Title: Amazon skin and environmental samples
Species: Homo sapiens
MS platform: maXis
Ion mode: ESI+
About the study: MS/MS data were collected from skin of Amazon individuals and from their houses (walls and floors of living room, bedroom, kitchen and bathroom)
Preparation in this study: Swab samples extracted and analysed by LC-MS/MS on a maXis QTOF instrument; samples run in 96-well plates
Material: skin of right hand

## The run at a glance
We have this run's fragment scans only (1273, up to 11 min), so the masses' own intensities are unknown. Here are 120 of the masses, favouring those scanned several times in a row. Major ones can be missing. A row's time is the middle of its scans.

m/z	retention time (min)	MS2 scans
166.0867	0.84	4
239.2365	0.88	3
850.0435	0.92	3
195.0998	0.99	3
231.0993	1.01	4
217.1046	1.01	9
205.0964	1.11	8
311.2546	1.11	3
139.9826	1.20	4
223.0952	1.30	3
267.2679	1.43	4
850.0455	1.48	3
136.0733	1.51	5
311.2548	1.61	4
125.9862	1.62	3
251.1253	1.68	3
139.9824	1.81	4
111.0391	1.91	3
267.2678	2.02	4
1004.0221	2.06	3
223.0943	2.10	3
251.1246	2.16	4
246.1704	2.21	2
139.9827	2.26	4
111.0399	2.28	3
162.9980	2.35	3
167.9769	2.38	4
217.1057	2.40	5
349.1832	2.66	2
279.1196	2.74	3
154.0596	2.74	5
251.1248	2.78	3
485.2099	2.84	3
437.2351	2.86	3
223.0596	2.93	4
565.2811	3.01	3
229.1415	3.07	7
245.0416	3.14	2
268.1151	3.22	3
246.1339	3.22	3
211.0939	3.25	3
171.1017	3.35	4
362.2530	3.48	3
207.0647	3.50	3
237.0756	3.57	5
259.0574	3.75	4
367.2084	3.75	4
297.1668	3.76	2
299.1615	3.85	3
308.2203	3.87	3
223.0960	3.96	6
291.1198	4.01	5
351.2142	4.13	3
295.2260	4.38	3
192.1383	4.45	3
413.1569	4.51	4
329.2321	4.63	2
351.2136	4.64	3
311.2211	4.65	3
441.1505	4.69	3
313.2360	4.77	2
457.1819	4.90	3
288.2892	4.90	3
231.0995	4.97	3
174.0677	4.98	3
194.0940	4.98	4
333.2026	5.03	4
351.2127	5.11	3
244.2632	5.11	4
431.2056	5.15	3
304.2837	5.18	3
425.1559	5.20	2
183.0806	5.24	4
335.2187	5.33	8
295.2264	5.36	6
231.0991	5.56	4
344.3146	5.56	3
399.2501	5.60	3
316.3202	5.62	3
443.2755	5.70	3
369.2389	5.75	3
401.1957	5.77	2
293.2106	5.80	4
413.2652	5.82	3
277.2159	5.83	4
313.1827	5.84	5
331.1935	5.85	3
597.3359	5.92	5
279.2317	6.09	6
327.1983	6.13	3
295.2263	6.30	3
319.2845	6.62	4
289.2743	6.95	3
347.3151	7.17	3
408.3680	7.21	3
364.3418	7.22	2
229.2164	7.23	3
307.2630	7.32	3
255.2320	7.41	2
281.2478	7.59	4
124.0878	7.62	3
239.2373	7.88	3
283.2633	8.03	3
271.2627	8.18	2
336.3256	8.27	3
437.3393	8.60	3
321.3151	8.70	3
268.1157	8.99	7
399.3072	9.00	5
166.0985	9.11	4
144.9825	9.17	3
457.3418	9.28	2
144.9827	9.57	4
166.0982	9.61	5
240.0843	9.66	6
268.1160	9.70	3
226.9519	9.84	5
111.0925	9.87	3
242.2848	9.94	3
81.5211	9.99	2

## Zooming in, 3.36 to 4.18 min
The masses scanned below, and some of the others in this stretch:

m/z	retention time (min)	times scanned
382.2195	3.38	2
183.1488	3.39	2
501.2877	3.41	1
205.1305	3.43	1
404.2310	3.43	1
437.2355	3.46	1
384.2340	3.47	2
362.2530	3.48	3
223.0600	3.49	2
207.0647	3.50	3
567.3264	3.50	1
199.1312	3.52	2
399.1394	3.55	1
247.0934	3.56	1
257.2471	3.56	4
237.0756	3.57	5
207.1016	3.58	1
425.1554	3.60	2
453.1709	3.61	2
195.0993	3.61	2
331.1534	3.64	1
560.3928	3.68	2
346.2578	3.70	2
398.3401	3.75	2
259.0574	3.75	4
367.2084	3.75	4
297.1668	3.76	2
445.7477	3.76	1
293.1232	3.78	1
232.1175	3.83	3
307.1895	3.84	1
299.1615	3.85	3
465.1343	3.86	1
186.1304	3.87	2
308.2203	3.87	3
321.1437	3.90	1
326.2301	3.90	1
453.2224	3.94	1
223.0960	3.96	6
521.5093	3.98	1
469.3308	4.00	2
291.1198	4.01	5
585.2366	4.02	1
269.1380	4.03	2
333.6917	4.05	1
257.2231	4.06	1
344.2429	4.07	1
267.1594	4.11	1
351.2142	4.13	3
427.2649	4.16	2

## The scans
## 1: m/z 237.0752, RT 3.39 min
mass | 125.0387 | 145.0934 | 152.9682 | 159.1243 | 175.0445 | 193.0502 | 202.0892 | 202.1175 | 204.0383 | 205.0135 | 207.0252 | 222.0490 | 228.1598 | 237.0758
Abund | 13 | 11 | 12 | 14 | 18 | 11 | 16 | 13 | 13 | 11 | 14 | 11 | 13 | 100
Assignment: Ion formula probably C12H13O5+. A better scan would help confirm this. Much of the strong signal is not assigned to this ion.

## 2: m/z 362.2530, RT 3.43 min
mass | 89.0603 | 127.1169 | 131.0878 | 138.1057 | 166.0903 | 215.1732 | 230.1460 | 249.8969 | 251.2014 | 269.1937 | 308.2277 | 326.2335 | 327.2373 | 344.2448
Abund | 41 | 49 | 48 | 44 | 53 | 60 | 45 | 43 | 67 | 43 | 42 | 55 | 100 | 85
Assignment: Ion formula probably C18H36NO6+. A better scan would help confirm this. Much of the strong signal is not assigned to this ion.

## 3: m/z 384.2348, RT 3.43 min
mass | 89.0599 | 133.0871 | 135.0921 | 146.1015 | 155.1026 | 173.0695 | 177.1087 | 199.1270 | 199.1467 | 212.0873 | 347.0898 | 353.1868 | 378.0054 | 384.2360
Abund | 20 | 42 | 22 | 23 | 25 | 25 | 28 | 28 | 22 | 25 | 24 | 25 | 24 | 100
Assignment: Ion formula probably C18H35NNaO6+. This ion alone may not settle the call.

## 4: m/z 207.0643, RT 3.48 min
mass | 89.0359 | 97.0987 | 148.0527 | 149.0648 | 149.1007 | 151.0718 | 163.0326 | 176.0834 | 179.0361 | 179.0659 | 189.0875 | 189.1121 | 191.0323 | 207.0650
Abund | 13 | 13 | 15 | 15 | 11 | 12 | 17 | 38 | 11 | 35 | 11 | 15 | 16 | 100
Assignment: Ion formula C11H11O4+; adduct and structure open. A better scan would help confirm this.

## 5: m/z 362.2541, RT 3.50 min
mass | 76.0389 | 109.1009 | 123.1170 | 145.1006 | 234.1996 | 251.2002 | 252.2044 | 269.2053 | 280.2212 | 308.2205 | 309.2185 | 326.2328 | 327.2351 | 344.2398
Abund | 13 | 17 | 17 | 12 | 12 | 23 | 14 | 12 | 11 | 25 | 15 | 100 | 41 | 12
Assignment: Ion formula probably C18H36NO6+. (p = 0.84).
Fragment ions:
76.0389 = C2H6NO2+
109.1009 = C8H13+
123.1170 = C9H15+
145.1006 = C11H13+
251.2002 = C16H27O2+
308.2205 = C18H30NO3+
326.2328 = C18H32NO4+

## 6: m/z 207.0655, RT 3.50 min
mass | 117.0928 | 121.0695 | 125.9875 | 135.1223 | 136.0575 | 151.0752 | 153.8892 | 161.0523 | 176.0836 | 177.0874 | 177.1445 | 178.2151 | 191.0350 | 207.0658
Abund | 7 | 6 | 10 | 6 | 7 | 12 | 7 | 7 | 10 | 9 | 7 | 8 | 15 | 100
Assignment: C11H11O4+; most likely C11H10O4 as [M+H]+. No structure assigned.

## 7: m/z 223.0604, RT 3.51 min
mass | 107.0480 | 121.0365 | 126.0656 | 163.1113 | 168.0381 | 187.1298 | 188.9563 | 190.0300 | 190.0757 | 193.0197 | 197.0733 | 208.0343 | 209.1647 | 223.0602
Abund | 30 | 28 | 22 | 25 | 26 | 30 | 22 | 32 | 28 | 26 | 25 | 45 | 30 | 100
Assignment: Ion formula C11H11O5+; adduct and structure open. A better scan would help confirm this. Much of the strong signal is not assigned to this ion.

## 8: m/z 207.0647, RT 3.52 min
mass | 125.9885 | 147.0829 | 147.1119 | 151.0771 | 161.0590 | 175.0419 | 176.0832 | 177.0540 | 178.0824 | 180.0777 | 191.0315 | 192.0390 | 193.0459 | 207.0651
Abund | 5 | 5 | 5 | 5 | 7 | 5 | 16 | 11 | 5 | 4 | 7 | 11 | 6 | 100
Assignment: Ion formula C11H11O4+; adduct and structure open. A better scan would help confirm this.

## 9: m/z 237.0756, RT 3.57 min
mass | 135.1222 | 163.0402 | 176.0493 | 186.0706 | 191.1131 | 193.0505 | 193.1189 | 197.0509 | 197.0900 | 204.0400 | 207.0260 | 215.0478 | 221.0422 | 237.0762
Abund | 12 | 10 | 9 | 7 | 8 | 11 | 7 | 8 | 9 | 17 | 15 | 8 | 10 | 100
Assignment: Ion formula probably C12H13O5+. A better scan would help confirm this.

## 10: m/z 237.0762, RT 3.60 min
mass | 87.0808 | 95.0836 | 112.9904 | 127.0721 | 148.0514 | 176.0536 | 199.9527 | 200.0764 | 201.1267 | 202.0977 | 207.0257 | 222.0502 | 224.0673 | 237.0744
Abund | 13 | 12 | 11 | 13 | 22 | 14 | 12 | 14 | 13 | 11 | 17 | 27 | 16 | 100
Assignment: C12H13O5+; most likely C12H12O5 as [M+H]+. No structure assigned.

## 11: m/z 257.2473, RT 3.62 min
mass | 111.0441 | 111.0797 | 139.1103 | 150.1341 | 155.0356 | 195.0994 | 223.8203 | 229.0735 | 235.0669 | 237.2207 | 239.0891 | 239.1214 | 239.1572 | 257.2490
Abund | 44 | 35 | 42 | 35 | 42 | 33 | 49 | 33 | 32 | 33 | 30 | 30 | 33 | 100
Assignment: Ion formula probably C16H33O2+. Much of the strong signal is not assigned to this ion.

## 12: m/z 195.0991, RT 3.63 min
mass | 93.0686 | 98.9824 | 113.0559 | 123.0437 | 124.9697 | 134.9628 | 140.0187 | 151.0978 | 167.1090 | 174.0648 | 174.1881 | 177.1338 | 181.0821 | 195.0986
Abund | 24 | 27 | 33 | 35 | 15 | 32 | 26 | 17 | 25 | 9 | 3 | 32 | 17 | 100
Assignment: Ion formula probably C9H16NaO3+. A better scan would help confirm this.

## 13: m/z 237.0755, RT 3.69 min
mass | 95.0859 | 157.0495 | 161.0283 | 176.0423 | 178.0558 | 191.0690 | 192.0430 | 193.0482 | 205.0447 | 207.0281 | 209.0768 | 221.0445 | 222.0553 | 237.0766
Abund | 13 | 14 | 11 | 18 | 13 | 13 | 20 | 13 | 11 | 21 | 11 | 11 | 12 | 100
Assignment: Ion formula C12H13O5+; adduct and structure open.

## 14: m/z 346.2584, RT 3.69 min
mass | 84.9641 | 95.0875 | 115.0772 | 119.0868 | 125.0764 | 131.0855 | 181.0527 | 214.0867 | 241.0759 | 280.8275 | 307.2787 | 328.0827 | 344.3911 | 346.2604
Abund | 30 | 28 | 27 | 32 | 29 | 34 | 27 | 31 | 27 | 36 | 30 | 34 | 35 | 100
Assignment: Ion formula probably C18H36NO5+. A better scan would help confirm this. Much of the strong signal is not assigned to this ion.

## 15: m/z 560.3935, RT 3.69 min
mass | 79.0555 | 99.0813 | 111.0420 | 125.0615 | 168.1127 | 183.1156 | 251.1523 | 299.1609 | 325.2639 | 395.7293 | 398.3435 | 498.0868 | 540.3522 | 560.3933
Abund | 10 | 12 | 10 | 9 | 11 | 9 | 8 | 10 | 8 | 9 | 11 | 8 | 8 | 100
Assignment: Precursor ion composition C33H54NO6+; no structure assigned.
Fragment ions:
99.0813 = C6H11O+
251.1523 = C14H21NO3+•
398.3435 = C27H44NO+
560.3933 = C33H54NO6+ (precursor)

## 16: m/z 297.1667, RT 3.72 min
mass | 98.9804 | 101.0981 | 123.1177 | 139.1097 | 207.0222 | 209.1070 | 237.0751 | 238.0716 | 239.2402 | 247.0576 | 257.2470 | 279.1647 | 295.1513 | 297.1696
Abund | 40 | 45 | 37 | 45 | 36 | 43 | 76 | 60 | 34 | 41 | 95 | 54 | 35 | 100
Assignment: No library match. Formula: undetermined. Low-mass fragments fit 123.1177 C9H15+.

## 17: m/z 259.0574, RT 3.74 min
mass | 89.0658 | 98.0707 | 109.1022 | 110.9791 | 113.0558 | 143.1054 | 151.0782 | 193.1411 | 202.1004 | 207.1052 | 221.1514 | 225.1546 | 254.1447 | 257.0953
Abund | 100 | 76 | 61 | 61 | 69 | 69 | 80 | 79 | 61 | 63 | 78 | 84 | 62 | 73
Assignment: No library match. Formula: undetermined. Low-mass fragments fit 98.0707 C4H8N3+.

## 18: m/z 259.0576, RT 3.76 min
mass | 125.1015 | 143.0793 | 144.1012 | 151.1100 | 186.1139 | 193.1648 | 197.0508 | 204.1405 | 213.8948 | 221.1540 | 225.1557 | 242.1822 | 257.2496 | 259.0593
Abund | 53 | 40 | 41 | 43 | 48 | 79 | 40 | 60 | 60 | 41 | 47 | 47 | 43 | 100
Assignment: Ion formula C12H12NaO5+; adduct and structure open. This ion alone may not settle the call. Much of the strong signal is not assigned to this ion.

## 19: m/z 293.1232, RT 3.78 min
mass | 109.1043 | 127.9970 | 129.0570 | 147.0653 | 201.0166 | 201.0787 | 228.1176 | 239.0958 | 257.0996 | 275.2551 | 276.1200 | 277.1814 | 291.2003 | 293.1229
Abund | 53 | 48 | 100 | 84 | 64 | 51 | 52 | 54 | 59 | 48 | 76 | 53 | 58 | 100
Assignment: Possibly a dimer of the ion at 147.0653. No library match. Formula: undetermined. Neutral losses: C6H10O4 to 147.0653.

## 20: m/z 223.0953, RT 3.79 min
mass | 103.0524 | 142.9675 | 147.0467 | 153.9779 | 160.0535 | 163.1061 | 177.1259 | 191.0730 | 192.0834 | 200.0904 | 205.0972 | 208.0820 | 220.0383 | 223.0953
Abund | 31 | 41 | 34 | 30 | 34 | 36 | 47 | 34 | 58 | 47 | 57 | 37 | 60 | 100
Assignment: Ion formula probably C12H15O4+. A better scan would help confirm this. Much of the strong signal is not assigned to this ion.

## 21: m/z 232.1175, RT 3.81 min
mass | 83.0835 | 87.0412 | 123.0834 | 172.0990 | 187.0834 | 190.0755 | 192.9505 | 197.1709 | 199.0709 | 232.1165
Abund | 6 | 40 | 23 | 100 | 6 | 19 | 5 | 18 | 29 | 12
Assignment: Ion formula probably C10H18NO5+. A better scan would help confirm this. Much of the strong signal is not assigned to this ion.

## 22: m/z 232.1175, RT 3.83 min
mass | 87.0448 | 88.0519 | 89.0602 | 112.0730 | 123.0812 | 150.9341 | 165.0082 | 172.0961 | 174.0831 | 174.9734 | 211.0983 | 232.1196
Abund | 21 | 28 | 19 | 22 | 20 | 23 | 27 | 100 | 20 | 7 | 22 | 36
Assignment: Ion formula probably C10H18NO5+. A better scan would help confirm this. (p = 0.69).
Fragment ions:
87.0448 = C4H7O2+
89.0602 = C4H9O2+
123.0812 = C8H11O+
172.0961 = C8H14NO3+
232.1196 = C10H18NO5+ (precursor)

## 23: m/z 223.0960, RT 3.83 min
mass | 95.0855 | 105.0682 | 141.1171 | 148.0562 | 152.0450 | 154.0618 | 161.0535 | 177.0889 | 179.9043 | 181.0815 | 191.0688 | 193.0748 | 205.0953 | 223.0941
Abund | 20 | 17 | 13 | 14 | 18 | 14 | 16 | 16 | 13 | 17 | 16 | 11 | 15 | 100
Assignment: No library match. Formula: undetermined. Neutral losses: CH4O to 191.0688. Low-mass fragments fit 152.0450 C6H6N3O2+, 95.0855 C7H11+.

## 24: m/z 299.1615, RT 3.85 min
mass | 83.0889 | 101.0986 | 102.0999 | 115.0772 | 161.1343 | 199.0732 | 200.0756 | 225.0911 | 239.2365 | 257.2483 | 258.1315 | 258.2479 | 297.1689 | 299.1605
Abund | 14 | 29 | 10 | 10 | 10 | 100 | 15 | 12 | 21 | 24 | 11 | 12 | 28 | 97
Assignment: Ion formula probably C12H28O6P+. A better scan would help confirm this.

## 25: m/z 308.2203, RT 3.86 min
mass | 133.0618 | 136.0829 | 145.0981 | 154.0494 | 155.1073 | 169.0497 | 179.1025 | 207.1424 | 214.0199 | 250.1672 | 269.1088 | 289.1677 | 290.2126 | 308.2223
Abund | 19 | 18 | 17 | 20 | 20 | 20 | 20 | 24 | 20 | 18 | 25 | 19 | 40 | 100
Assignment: Ion formula probably C18H30NO3+. A better scan would help confirm this.

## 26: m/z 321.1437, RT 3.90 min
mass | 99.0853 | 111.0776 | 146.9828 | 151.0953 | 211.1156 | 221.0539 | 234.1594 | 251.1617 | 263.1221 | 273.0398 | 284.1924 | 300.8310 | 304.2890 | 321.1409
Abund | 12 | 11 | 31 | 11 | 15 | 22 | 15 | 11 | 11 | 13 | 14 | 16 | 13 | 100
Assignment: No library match. Formula: undetermined.

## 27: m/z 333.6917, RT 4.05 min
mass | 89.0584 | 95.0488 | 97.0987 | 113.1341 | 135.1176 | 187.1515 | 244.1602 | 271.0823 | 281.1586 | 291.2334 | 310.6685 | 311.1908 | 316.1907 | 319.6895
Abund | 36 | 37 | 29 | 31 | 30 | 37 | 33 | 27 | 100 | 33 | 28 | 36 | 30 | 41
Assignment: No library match. Formula: undetermined.

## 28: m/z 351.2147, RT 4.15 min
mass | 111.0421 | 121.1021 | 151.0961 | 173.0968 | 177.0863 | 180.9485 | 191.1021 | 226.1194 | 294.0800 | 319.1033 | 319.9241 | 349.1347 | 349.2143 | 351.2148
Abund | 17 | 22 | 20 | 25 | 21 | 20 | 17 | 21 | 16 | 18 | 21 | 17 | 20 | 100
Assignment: Ion formula probably C20H31O5+. A better scan would help confirm this. Much of the strong signal is not assigned to this ion.

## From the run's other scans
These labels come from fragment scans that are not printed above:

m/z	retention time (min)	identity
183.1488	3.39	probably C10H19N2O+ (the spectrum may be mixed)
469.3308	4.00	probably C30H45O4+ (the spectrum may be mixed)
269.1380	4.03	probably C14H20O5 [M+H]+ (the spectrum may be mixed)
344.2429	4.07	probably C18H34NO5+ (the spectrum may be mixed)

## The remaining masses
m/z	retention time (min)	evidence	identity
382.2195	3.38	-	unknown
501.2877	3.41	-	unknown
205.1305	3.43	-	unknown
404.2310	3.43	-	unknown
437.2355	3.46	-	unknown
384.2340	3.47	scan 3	tentatively C18H35NNaO6+
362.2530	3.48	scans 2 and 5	tentatively C18H36NO6+ (the spectrum may be mixed)
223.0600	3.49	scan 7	probably C11H11O5+ (the spectrum may be mixed)
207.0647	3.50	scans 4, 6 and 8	probably C11H10O4 [M+H]+
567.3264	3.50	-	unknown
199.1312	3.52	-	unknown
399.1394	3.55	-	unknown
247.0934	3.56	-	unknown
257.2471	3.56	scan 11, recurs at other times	tentatively C16H33O2+ (the spectrum may be mixed) (perhaps background, or a peak's tail)
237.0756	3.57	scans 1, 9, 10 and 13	probably C12H12O5 [M+H]+
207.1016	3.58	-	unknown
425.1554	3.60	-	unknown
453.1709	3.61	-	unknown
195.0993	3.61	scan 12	tentatively C9H16NaO3+
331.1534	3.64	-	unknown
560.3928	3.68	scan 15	C33H54NO6+
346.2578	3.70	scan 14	tentatively C18H36NO5+ (the spectrum may be mixed)
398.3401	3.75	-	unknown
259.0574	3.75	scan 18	probably C12H12NaO5+ (the spectrum may be mixed)
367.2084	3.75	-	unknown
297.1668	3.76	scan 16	unknown
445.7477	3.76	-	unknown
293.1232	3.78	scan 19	unknown
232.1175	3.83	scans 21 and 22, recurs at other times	tentatively C10H18NO5+ (the spectrum may be mixed) (perhaps background, or a peak's tail)
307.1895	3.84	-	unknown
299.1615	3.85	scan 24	tentatively C12H28O6P+
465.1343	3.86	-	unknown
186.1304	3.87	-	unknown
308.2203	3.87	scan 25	tentatively C18H30NO3+
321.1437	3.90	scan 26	unknown
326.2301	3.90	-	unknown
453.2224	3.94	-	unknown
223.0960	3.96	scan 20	tentatively C12H15O4+ (the spectrum may be mixed)
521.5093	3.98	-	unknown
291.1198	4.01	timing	probably [M+Na]+ of the molecule that gives 269.1380 (C14H20O5)
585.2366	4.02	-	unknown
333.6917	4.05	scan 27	unknown
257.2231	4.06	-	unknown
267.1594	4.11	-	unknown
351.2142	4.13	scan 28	tentatively C20H31O5+ (the spectrum may be mixed)
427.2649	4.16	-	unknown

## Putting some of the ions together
- At 4.03 min, 2 masses probably come from one molecule, C14H20O5: 269.1380 [M+H]+ and 291.1198 [M+Na]+.